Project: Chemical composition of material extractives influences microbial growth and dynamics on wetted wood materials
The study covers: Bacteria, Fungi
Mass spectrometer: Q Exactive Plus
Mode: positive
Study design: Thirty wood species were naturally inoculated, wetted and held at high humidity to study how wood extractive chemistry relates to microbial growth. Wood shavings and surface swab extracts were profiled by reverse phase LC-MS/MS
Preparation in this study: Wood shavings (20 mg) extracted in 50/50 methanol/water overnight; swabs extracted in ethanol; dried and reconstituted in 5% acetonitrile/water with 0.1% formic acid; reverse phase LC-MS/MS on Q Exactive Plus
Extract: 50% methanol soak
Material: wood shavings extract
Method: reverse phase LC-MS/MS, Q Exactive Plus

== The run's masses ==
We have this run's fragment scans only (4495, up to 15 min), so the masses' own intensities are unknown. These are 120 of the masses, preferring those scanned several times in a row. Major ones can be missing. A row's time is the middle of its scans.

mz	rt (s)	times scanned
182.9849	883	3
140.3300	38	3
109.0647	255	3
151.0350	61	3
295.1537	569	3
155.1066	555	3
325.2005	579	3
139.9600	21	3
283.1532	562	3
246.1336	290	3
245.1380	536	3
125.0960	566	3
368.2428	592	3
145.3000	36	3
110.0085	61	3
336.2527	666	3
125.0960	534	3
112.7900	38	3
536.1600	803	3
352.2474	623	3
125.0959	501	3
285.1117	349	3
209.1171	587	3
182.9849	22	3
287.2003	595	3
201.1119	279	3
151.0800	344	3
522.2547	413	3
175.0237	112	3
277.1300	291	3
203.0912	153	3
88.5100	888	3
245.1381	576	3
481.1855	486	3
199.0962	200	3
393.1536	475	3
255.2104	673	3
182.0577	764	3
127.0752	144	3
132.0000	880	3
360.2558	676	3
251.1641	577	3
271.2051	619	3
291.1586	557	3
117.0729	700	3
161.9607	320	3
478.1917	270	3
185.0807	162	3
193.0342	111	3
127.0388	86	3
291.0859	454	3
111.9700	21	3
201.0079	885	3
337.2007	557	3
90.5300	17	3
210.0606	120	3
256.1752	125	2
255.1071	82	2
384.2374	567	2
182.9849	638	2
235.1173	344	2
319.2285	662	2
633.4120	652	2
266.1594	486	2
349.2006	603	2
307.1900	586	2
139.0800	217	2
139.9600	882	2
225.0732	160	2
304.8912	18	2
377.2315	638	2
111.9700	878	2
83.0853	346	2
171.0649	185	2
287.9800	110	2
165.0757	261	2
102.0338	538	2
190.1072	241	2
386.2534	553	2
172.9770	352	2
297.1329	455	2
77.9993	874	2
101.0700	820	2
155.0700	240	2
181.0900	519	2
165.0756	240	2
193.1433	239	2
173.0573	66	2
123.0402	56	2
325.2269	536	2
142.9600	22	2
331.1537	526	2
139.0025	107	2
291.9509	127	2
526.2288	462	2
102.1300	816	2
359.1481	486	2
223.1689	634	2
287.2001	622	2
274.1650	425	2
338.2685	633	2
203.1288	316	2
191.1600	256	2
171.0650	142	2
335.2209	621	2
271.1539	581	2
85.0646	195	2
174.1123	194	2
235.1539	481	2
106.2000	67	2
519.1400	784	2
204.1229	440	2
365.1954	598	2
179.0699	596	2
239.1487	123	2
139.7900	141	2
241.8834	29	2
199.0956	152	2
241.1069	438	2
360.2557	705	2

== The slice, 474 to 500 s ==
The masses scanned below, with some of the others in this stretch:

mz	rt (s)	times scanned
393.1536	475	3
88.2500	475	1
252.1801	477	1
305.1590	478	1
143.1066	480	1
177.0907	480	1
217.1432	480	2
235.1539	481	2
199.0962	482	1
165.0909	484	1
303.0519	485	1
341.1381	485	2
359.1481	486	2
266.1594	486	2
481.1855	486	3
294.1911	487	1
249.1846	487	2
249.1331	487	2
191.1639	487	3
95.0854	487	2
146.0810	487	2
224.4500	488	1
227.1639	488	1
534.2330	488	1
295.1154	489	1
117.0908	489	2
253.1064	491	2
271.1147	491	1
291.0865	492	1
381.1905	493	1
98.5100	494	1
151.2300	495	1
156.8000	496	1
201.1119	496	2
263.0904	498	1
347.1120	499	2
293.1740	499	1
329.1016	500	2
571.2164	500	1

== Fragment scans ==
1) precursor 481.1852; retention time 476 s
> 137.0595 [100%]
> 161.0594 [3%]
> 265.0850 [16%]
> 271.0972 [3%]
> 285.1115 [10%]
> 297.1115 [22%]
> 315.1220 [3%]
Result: Best ion formula, uncertain: C27H29O8+.
Fragment ions:
- 297.1115 C18H17O4+ loss of C9H12O4
- 285.1115 C17H17O4+ loss of C10H12O4
- 265.0850 C17H13O3+
- 137.0595 C8H9O2+

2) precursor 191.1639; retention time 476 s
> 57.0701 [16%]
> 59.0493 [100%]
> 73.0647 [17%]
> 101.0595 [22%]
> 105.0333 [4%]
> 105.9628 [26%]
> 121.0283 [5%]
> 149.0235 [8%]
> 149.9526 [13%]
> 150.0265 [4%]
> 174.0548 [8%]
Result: C10H23O3+; most likely C10H22O3 as [M+H]+. No structure assigned. Class: Organooxygen compounds.
Possible structures for C10H22O3 [M+H]+ (probability):
- 1-(1-butoxypropan-2-yloxy)propan-2-ol, CCCCOCC(C)OCC(C)O, p=0.18
- 2-(2-butoxypropoxy)propan-1-ol, CCCCOC(C)COC(C)CO, p=0.05
- none of these, p=0.77
Fragment ions:
- 101.0595 C5H9O2+
- 73.0647 C4H9O+ loss of C6H14O2
- 59.0493 C3H7O+ loss of C7H16O2
- 57.0701 C4H9+ loss of C6H14O3

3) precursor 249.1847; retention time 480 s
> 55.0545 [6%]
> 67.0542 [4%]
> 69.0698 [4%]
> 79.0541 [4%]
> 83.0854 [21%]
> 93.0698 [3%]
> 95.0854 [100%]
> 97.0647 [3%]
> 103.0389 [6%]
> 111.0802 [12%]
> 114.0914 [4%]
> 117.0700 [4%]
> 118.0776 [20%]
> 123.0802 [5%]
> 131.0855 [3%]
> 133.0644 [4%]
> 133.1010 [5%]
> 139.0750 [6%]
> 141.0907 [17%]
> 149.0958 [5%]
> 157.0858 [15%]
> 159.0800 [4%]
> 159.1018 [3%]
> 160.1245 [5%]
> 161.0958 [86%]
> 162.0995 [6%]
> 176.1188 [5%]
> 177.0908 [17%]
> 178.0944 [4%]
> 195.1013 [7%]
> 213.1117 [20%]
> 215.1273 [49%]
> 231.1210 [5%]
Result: C16H25O2+; most likely C16H24O2 as [M+H]+. No structure assigned.
Fragment ions:
- 177.0908 C11H13O2+ loss of C5H12
- 161.0958 C11H13O+ loss of C5H12O
- 149.0958 C10H13O+ loss of C6H12O
- 141.0907 C8H13O2+ loss of C8H12
- 139.0750 C8H11O2+ loss of C8H14
- 133.1010 C10H13+ loss of C6H12O2
- 123.0802 C8H11O+ loss of C8H14O
- 118.0776 C9H10+•
- 111.0802 C7H11O+ loss of C9H14O
- 95.0854 C7H11+ loss of C9H14O2
- 83.0854 C6H11+ loss of C10H14O2
- 79.0541 C6H7+ loss of C10H18O2
- 67.0542 C5H7+ loss of C11H18O2
- 55.0545 C4H7+ loss of C12H18O2

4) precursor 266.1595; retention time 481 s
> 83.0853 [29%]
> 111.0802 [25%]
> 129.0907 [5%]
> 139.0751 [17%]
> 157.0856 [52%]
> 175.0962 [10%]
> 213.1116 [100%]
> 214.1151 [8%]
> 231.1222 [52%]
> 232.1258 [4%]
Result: A weak lead: MG 8:1;O2, C11H20O6, [M+NH4]+.
Fragment ions:
- 231.1222 C11H19O5+ loss of H2O + NH3
- 213.1116 C11H17O4+ loss of 2 H2O + NH3
- 175.0962 C8H15O4+ loss of C3H9NO2
- 157.0856 C8H13O3+
- 139.0751 C8H11O2+
- 129.0907 C7H13O2+ loss of C4H11NO4
- 111.0802 C7H11O+
- 83.0853 C6H11+ loss of C5H13NO6

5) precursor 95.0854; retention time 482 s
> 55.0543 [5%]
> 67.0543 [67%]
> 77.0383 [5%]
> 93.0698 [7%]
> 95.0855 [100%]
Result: Composition C7H11+; not identified further. May be an in-source fragment.
Fragment ions:
- 95.0855 C7H11+ precursor
- 67.0543 C5H7+ loss of C2H4
- 55.0543 C4H7+ loss of C3H4

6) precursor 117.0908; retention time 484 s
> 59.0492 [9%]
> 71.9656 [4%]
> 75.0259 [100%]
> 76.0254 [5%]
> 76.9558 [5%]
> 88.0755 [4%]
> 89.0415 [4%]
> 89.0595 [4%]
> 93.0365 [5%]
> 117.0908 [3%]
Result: Composition C6H13O2+; not identified further. May be an in-source fragment. Much of the strong signal is not assigned to this ion.

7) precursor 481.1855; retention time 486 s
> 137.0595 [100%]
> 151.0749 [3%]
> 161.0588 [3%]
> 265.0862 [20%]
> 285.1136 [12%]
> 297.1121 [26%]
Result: Best ion formula, uncertain: C27H29O8+.
Fragment ions:
- 297.1121 C18H17O4+ loss of C9H12O4
- 265.0862 C17H13O3+
- 137.0595 C8H9O2+

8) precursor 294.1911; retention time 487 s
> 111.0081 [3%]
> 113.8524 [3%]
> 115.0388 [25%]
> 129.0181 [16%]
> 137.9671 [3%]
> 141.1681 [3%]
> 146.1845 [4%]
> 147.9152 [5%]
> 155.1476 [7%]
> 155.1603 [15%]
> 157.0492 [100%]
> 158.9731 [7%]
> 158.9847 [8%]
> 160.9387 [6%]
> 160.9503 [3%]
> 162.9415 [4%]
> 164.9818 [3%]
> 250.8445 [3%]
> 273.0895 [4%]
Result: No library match. No confident formula.

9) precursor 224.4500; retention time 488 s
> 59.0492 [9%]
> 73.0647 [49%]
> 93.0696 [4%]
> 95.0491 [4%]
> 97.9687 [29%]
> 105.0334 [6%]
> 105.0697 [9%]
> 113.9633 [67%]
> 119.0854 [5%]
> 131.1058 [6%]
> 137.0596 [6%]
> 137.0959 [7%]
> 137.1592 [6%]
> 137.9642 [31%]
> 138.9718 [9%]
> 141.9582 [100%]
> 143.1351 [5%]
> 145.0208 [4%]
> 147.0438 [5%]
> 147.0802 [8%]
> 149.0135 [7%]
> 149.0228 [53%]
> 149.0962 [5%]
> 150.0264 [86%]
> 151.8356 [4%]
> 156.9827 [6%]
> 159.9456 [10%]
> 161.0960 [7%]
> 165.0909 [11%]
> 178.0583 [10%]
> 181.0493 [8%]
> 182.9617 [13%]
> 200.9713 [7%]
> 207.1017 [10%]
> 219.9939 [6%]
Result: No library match. No confident formula.

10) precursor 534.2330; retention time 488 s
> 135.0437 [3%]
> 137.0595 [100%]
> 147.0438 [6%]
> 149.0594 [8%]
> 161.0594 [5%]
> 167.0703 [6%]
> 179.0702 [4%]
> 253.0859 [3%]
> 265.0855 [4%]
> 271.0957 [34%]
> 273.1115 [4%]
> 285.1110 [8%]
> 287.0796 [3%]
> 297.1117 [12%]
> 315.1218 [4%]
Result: C27H36NO10+; most likely C27H32O10 as [M+NH4]+. No structure assigned. Class: Dibenzylbutane lignans.
Possible structures for C27H32O10 [M+NH4]+ (probability):
- COc1cc(C(O)C(CO)Oc2ccc(C(O)C(CO)c3ccc(O)c(OC)c3)cc2OC)ccc1O, p=0.44
- COc1cc(C(O)C(CO)Oc2ccc(C(O)C(CO)Oc3ccccc3OC)cc2OC)ccc1O, p=0.06
- none of these, p=0.50
Fragment ions:
- 297.1117 C18H17O4+
- 285.1110 C17H17O4+
- 273.1115 C16H17O4+
- 271.0957 C16H15O4+
- 167.0703 C9H11O3+
- 161.0594 C10H9O2+
- 149.0594 C9H9O2+
- 147.0438 C9H7O2+
- 137.0595 C8H9O2+

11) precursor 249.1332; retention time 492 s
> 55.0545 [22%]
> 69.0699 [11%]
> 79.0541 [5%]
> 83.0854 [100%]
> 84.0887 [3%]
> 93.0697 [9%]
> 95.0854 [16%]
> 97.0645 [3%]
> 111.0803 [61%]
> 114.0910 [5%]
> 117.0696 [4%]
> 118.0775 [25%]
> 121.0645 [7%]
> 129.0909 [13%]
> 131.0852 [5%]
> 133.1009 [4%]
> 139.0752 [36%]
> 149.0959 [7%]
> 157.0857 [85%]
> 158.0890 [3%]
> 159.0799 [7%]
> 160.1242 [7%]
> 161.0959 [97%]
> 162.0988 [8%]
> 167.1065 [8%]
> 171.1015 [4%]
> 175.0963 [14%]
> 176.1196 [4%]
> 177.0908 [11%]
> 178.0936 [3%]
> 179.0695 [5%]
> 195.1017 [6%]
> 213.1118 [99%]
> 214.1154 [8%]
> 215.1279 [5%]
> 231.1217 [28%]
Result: Comes out with scan 4, and the two masses fit one molecule, C11H20O6, as [M+NH4]+ there and [M+H]+ here. A weak lead: MG 8:1;O2, C11H20O6, [M+H]+.
Fragment ions:
- 231.1217 C11H19O5+ loss of H2O
- 213.1118 C11H17O4+ loss of 2 H2O
- 195.1017 C11H15O3+ loss of 3 H2O
- 179.0695 C10H11O3+
- 177.0908 C11H13O2+
- 175.0963 C8H15O4+ loss of C3H6O2
- 171.1015 C9H15O3+ loss of C2H6O3
- 167.1065 C10H15O2+
- 159.0799 C11H11O+
- 157.0857 C8H13O3+ loss of C3H8O3
- 149.0959 C10H13O+
- 139.0752 C8H11O2+
- 133.1009 C10H13+
- 131.0852 C10H11+
- 129.0909 C7H13O2+ loss of C4H8O4
- 121.0645 C8H9O+
- 118.0775 C9H10+•
- 111.0803 C7H11O+ loss of C4H10O5
- 95.0854 C7H11+ loss of C4H10O6
- 93.0697 C7H9+
- 83.0854 C6H11+ loss of C5H10O6
- 79.0541 C6H7+
- 69.0699 C5H9+ loss of C6H12O6
- 55.0545 C4H7+ loss of C7H14O6

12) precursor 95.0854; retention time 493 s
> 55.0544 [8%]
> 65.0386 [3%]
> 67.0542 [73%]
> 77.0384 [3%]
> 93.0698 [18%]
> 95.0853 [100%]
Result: Composition C7H11+; not identified further.
Fragment ions:
- 95.0853 C7H11+ precursor
- 67.0542 C5H7+ loss of C2H4
- 55.0544 C4H7+ loss of C3H4

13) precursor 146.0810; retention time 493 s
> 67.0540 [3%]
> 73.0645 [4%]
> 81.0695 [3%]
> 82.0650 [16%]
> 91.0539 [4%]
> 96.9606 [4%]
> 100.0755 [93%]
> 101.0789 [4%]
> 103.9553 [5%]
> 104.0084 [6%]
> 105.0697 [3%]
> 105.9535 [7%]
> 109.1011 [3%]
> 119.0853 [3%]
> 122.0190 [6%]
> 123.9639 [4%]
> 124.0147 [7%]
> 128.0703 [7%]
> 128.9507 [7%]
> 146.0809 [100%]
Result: C6H12NO3+; most likely C6H11NO3 as [M+H]+. No structure assigned. Class: Carboxylic acids and derivatives.
Possible structures for C6H11NO3 [M+H]+ (probability):
- CN1CC(O)CC1C(=O)O, p=0.05
- O=C(O)C1CCC(O)CN1, p=0.05
- O=C(O)C1CC(O)CCN1, p=0.03
- none of these, p=0.87
Fragment ions:
- 146.0809 C6H12NO3+ precursor
- 128.0703 C6H10NO2+ loss of H2O
- 100.0755 C5H10NO+ loss of CH2O2
- 82.0650 C5H8N+ loss of CH2O2 + H2O

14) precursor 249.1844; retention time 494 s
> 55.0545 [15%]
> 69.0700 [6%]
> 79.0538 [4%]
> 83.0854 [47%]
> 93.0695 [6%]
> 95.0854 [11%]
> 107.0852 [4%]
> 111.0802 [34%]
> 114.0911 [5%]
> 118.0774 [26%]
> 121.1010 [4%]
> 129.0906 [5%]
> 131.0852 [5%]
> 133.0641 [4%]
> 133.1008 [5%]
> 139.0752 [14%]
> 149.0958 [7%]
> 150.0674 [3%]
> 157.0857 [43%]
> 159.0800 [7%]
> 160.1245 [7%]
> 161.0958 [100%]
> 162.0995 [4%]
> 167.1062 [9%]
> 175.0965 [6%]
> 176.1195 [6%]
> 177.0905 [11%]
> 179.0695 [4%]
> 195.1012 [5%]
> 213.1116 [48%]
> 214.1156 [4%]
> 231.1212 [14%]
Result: Composition C16H25O2+; not identified further. May be an in-source fragment.
Fragment ions:
- 177.0905 C11H13O2+ loss of C5H12
- 167.1062 C10H15O2+ loss of C6H10
- 161.0958 C11H13O+ loss of C5H12O
- 149.0958 C10H13O+ loss of C6H12O
- 139.0752 C8H11O2+ loss of C8H14
- 133.1008 C10H13+ loss of C6H12O2
- 131.0852 C10H11+ loss of C6H14O2
- 129.0906 C7H13O2+ loss of C9H12
- 121.1010 C9H13+ loss of C7H12O2
- 118.0774 C9H10+•
- 111.0802 C7H11O+ loss of C9H14O
- 107.0852 C8H11+ loss of C8H14O2
- 95.0854 C7H11+ loss of C9H14O2
- 93.0695 C7H9+ loss of C9H16O2
- 83.0854 C6H11+ loss of C10H14O2
- 69.0700 C5H9+ loss of C11H16O2
- 55.0545 C4H7+ loss of C12H18O2

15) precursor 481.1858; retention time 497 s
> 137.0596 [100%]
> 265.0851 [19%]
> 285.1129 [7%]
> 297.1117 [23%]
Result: Appears at about the same time as scan 10, and together they fit one molecule, C27H32O10, as [M+NH4]+ there and [M+H-2H2O]+ here. That would make the ion C27H29O8+.
Fragment ions:
- 297.1117 C18H17O4+ loss of C9H12O4
- 285.1129 C17H17O4+ loss of C10H12O4
- 265.0851 C17H13O3+
- 137.0596 C8H9O2+

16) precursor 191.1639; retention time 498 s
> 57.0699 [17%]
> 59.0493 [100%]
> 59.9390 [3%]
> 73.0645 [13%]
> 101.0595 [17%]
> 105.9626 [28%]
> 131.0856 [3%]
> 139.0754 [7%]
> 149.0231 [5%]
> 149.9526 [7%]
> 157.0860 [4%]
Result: C10H23O3+; most likely C10H22O3 as [M+H]+. No structure assigned. Class: Organooxygen compounds.
Possible structures for C10H22O3 [M+H]+ (probability):
- 1-(1-butoxypropan-2-yloxy)propan-2-ol, CCCCOCC(C)OCC(C)O, p=0.20
- 2-(2-butoxypropoxy)propan-1-ol, CCCCOC(C)COC(C)CO, p=0.04
- none of these, p=0.76
Fragment ions:
- 101.0595 C5H9O2+
- 73.0645 C4H9O+ loss of C6H14O2
- 59.0493 C3H7O+ loss of C7H16O2
- 57.0699 C4H9+ loss of C6H14O3

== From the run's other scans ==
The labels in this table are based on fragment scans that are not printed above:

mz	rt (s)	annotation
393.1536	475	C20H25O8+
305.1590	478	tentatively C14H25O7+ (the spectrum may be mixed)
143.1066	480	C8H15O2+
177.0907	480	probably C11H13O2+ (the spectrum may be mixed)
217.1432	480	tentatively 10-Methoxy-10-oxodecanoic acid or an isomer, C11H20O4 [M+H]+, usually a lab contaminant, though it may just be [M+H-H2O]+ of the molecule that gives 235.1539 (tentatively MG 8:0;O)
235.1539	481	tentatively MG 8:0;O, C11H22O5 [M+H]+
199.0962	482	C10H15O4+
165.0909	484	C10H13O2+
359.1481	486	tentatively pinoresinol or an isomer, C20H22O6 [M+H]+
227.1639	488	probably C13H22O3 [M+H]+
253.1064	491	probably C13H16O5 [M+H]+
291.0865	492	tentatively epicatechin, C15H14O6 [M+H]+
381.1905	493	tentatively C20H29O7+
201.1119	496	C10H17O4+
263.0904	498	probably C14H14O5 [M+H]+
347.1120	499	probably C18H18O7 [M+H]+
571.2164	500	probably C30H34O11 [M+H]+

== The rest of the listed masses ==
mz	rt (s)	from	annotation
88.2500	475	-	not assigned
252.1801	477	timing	probably [M+NH4]+ of the molecule that gives 235.1539 (tentatively MG 8:0;O)
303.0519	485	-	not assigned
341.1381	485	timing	probably [M+H-H2O]+ of the molecule that gives 359.1481 (tentatively pinoresinol or an isomer)
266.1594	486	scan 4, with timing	probably [M+NH4]+ of the molecule that gives 249.1331 (tentatively MG 8:1;O2)
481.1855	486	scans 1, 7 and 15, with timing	probably [M+H-2H2O]+ of the molecule that gives 534.2330 (C27H32O10)
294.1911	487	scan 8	not assigned
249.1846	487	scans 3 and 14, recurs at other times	probably C16H24O2 [M+H]+ (perhaps background, or a peak's tail)
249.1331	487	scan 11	tentatively MG 8:1;O2, C11H20O6 [M+H]+
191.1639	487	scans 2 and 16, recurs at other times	probably C10H22O3 [M+H]+ (perhaps background, or a peak's tail)
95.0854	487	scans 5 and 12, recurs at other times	C7H11+ (perhaps background, or a peak's tail)
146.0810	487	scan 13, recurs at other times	probably C6H11NO3 [M+H]+ (perhaps background, or a peak's tail)
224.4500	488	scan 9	not assigned
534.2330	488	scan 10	probably C27H32O10 [M+NH4]+
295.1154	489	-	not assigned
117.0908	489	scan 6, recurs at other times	probably C6H13O2+ (the spectrum may be mixed) (perhaps background, or a peak's tail)
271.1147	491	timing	probably [M+Na]+ of the molecule that gives 249.1331 (tentatively MG 8:1;O2)
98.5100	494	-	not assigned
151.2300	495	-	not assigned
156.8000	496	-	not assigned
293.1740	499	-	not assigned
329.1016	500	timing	probably [M+H-H2O]+ of the molecule that gives 347.1120 (C18H18O7)

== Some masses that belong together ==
- At 481 s, 2 masses probably come from one molecule, tentatively MG 8:0;O (C11H22O5): 235.1539 [M+H]+ and 252.1801 [M+NH4]+.
- At 486 s, 2 masses probably come from one molecule, tentatively pinoresinol or an isomer (C20H22O6): 359.1481 [M+H]+ and 341.1381 [M+H-H2O]+.
- At 487 s, 3 masses probably come from one molecule, tentatively MG 8:1;O2 (C11H20O6): 249.1331 [M+H]+, 271.1147 [M+Na]+ and 266.1594 [M+NH4]+.
- At 488 s, 2 masses probably come from one molecule, C27H32O10: 534.2330 [M+NH4]+ and 481.1855 [M+H-2H2O]+.
- At 499 s, 2 masses probably come from one molecule, C18H18O7: 347.1120 [M+H]+ and 329.1016 [M+H-H2O]+.